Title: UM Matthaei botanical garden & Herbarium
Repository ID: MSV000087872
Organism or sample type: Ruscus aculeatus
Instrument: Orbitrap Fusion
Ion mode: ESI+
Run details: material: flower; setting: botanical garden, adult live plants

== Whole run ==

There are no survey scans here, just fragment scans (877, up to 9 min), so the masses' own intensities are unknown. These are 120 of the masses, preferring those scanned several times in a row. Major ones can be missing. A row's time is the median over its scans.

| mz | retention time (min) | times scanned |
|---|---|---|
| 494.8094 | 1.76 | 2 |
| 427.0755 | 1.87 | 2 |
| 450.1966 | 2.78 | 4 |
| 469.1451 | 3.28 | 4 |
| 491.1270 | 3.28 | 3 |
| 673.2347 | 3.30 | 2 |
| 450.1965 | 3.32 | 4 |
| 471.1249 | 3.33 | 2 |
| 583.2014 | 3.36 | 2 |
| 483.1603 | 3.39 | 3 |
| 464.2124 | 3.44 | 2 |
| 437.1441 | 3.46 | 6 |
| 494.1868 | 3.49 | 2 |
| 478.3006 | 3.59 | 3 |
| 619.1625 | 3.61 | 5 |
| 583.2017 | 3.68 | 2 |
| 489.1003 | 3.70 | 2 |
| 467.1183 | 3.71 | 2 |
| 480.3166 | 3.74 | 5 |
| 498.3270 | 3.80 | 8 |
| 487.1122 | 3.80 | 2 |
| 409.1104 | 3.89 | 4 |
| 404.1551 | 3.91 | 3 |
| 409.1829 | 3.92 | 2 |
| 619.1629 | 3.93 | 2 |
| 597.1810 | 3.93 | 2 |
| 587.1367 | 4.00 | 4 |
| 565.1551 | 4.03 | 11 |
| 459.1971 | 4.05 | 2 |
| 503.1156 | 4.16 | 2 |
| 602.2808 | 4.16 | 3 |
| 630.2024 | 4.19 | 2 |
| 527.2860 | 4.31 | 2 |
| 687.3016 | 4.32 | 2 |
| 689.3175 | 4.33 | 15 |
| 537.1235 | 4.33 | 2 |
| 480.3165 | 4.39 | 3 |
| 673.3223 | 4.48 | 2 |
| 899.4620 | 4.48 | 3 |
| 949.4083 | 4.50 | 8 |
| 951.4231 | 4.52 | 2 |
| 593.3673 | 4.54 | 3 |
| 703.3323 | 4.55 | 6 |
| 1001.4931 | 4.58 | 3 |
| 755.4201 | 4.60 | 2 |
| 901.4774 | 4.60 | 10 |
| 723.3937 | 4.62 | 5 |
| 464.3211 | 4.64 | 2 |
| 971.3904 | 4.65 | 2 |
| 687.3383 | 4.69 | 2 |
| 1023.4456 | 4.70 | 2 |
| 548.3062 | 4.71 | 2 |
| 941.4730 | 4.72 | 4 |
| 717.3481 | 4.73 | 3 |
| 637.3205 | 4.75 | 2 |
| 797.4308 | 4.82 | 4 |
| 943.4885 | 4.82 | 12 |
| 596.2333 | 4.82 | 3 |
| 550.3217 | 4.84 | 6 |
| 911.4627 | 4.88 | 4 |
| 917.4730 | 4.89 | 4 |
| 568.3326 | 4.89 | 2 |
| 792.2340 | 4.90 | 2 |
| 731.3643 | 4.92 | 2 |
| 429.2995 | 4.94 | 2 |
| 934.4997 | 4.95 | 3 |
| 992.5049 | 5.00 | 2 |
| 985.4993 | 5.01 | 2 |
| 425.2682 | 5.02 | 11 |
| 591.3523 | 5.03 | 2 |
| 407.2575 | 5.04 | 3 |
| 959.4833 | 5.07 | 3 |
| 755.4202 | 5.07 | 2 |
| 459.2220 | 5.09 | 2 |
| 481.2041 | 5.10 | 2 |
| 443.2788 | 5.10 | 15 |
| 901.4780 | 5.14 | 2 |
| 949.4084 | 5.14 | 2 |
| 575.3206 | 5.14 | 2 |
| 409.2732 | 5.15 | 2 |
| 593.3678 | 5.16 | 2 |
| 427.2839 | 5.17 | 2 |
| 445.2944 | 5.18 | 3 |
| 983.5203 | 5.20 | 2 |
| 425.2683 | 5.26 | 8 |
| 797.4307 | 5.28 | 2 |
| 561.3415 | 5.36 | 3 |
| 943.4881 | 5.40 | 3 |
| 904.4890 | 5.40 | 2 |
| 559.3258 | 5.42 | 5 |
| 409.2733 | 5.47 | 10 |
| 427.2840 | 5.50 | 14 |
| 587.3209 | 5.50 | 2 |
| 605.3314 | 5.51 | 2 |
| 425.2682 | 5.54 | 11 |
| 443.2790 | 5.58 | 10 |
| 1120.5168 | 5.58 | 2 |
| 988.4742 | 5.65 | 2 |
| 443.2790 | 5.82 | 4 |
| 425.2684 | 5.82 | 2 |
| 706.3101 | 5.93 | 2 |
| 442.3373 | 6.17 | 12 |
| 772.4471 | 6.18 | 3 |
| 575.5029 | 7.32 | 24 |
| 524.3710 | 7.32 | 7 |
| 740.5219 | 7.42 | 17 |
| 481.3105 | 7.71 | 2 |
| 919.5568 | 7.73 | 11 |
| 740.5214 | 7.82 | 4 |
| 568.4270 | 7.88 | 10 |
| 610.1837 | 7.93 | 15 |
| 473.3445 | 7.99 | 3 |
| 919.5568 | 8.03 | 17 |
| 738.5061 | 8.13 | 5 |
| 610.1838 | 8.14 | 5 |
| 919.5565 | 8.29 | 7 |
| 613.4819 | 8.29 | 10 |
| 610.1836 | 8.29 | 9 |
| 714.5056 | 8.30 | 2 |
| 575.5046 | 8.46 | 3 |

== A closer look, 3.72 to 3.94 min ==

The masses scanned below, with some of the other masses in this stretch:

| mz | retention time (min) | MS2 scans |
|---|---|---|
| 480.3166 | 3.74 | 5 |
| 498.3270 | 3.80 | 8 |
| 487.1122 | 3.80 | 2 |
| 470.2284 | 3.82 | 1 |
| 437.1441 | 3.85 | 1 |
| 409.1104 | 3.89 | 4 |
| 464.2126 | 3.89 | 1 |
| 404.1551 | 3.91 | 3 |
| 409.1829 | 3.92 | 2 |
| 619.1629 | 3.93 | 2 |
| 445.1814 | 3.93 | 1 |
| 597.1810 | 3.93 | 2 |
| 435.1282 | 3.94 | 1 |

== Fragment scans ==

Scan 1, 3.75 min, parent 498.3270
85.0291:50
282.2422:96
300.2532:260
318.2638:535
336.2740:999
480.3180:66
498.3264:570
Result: Composition C23H48NO10+; not identified further. Confidence 0.98.
Assigned peaks:
498.3264 C23H48NO10+ precursor
480.3180 C23H46NO9+ (H2O lost)
336.2740 C17H38NO5+
318.2638 C17H36NO4+
300.2532 C17H34NO3+
85.0291 C4H5O2+

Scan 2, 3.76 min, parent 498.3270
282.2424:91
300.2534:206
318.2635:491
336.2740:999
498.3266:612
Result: Likely formula C23H47NO10 ([M+H]+, ion C23H48NO10+). Confidence 0.96.
Assigned peaks:
498.3266 C23H48NO10+ precursor
336.2740 C17H38NO5+
318.2635 C17H36NO4+
300.2534 C17H34NO3+

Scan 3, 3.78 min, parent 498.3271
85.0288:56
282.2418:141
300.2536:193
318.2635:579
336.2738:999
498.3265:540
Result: Composition C23H48NO10+; not identified further. Confidence 0.98. Likely class: Fatty Acyls.
Assigned peaks:
498.3265 C23H48NO10+ precursor
336.2738 C17H38NO5+
318.2635 C17H36NO4+
300.2536 C17H34NO3+
85.0288 C4H5O2+

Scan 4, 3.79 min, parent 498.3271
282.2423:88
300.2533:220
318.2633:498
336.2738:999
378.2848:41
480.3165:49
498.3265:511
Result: Composition C23H48NO10+; not identified further. Confidence 0.98.
Assigned peaks:
498.3265 C23H48NO10+ precursor
480.3165 C23H46NO9+ (H2O lost)
378.2848 C19H40NO6+
336.2738 C17H38NO5+
318.2633 C17H36NO4+
300.2533 C17H34NO3+

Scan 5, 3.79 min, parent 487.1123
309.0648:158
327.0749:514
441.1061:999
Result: Likely metal adduct ion. Confidence 0.55.

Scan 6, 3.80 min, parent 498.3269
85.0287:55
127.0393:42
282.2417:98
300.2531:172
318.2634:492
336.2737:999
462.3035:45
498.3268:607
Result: Likely formula C23H47NO10 ([M+H]+, ion C23H48NO10+). Confidence 0.96. Likely class: Fatty Acyls.
Assigned peaks:
498.3268 C23H48NO10+ precursor
336.2737 C17H38NO5+
318.2634 C17H36NO4+
300.2531 C17H34NO3+
127.0393 C6H7O3+
85.0287 C4H5O2+

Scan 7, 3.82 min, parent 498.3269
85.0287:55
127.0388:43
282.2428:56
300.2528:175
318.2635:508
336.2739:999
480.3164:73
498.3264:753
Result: Composition C23H48NO10+; not identified further. Confidence 0.98. Likely class: Fatty Acyls.
Assigned peaks:
498.3264 C23H48NO10+ precursor
480.3164 C23H46NO9+ (H2O lost)
336.2739 C17H38NO5+
318.2635 C17H36NO4+
300.2528 C17H34NO3+
127.0388 C6H7O3+
85.0287 C4H5O2+

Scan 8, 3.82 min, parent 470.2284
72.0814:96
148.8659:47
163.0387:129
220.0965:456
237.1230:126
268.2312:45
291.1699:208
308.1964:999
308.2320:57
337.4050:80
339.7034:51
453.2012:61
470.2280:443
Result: Tentatively NCCCN(CCCCNC(=O)C=Cc1ccc(O)c(O)c1)C(=O)C=Cc1ccc(O)c(O)c1 or a related isomer (C25H31N3O6, [M+H]+). Confidence 0.52.
Assigned peaks:
470.2280 C25H32N3O6+ precursor
453.2012 C25H29N2O6+ (NH3 lost)
308.1964 C16H26N3O3+
291.1699 C16H23N2O3+
237.1230 C12H17N2O3+
220.0965 C12H14NO3+
163.0387 C9H7O3+
72.0814 C4H10N+

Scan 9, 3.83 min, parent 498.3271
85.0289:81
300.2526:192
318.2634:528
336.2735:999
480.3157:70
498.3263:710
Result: Likely formula C23H47NO10 ([M+H]+, ion C23H48NO10+).

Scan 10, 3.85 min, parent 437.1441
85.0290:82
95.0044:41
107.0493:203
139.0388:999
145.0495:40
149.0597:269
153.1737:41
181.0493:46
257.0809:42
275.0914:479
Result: Composition C21H25O10+; not identified further. Confidence 1.00.
Assigned peaks:
275.0914 C15H15O5+
257.0809 C15H13O4+
181.0493 C9H9O4+
149.0597 C9H9O2+
145.0495 C6H9O4+
139.0388 C7H7O3+
107.0493 C7H7O+
85.0290 C4H5O2+

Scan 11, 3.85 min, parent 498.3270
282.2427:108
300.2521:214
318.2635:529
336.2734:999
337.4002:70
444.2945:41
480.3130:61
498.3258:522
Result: Likely formula C23H47NO10 ([M+H]+, ion C23H48NO10+).

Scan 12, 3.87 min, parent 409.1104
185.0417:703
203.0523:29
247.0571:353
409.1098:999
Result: Ion formula probably C17H22NaO10+. Confidence 0.78.
Assigned peaks:
409.1098 C17H22NaO10+ precursor
247.0571 C11H12NaO5+
203.0523 C6H12NaO6+
185.0417 C6H10NaO5+

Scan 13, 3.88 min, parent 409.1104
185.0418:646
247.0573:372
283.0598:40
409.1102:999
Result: Tentatively Sinapoylhexoside, COc1cc(C=CC(=O)OC2OC(CO)C(O)C(O)C2O)cc(OC)c1O or a related isomer (C17H22O10, [M+Na]+). Confidence 0.64.
Candidates for C17H22O10 [M+Na]+, with the chance of each:
Sinapoylhexoside, COc1cc(C=CC(=O)OC2OC(CO)C(O)C(O)C2O)cc(OC)c1O: 12%
Sinapic acid O-glucoside, COc1cc(C=CC(=O)O)cc(OC)c1OC1OC(CO)C(O)C(O)C1O: 7%
something else: 81%
Assigned peaks:
409.1102 C17H22NaO10+ precursor
283.0598 C16H11O5+
247.0573 C11H12NaO5+
185.0418 C6H10NaO5+

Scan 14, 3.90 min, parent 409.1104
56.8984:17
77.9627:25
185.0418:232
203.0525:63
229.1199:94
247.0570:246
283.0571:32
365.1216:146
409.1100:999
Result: Likely formula C17H22O10 ([M+Na]+, ion C17H22NaO10+). Confidence 0.96.
Assigned peaks:
409.1100 C17H22NaO10+ precursor
365.1216 C16H22NaO8+ (CO2 lost)
247.0570 C11H12NaO5+
229.1199 C13H18NaO2+
203.0525 C6H12NaO6+
185.0418 C6H10NaO5+

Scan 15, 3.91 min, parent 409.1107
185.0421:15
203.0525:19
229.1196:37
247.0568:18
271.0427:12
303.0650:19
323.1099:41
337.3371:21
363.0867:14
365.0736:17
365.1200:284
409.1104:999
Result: Tentatively O=C(O)CC(=O)OCC1OC(OCCc2ccc(O)cc2)C(O)C(O)C1O or a related isomer (C17H22O10, [M+Na]+). Confidence 0.51.
Candidates for C17H22O10 [M+Na]+, with the chance of each:
O=C(O)CC(=O)OCC1OC(OCCc2ccc(O)cc2)C(O)C(O)C1O: 38%
O=C(O)CC(=O)OCC1OC(Oc2ccc(CCO)cc2)C(O)C(O)C1O (in silico): 5%
something else: 57%
Assigned peaks:
409.1104 C17H22NaO10+ precursor
365.1200 C16H22NaO8+ (CO2 lost)
323.1099 C14H20NaO7+ (C3H2O3 lost)
271.0427 C9H12NaO8+
229.1196 C13H18NaO2+
203.0525 C6H12NaO6+
185.0421 C6H10NaO5+

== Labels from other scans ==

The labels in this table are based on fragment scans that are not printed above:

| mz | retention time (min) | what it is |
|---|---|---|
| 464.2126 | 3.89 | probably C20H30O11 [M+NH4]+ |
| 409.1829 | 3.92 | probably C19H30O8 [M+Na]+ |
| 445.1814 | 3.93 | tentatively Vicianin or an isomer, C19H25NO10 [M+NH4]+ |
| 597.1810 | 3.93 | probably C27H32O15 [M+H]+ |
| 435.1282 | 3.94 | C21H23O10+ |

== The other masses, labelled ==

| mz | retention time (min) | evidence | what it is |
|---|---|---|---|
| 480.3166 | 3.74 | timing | probably [M+H-H2O]+ of the molecule that gives 498.3270 (C23H47NO10) |
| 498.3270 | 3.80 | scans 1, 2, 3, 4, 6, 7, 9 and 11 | probably C23H47NO10 [M+H]+ |
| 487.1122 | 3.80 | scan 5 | probably a metal adduct ion |
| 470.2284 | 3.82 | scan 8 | tentatively NCCCN(CCCCNC(=O)C=Cc1ccc(O)c(O)c1)C(=O)C=Cc1ccc(O)c(O)c1 or an isomer, C25H31N3O6 [M+H]+ |
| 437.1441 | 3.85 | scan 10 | C21H25O10+ |
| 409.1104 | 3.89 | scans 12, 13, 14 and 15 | tentatively Sinapoylhexoside or an isomer, C17H22O10 [M+Na]+ |
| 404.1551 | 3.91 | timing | probably [M+NH4]+ of the molecule that gives 409.1104 (tentatively Sinapoylhexoside or an isomer) |
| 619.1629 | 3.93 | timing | probably [M+Na]+ of the molecule that gives 597.1810 (C27H32O15) |

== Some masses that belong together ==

- At 3.80 min, 2 masses probably come from one molecule, C23H47NO10: 498.3270 [M+H]+ and 480.3166 [M+H-H2O]+.
- At 3.89 min, 2 masses probably come from one molecule, tentatively Sinapoylhexoside or an isomer (C17H22O10): 409.1104 [M+Na]+ and 404.1551 [M+NH4]+.
- At 3.93 min, 2 masses probably come from one molecule, C27H32O15: 597.1810 [M+H]+ and 619.1629 [M+Na]+.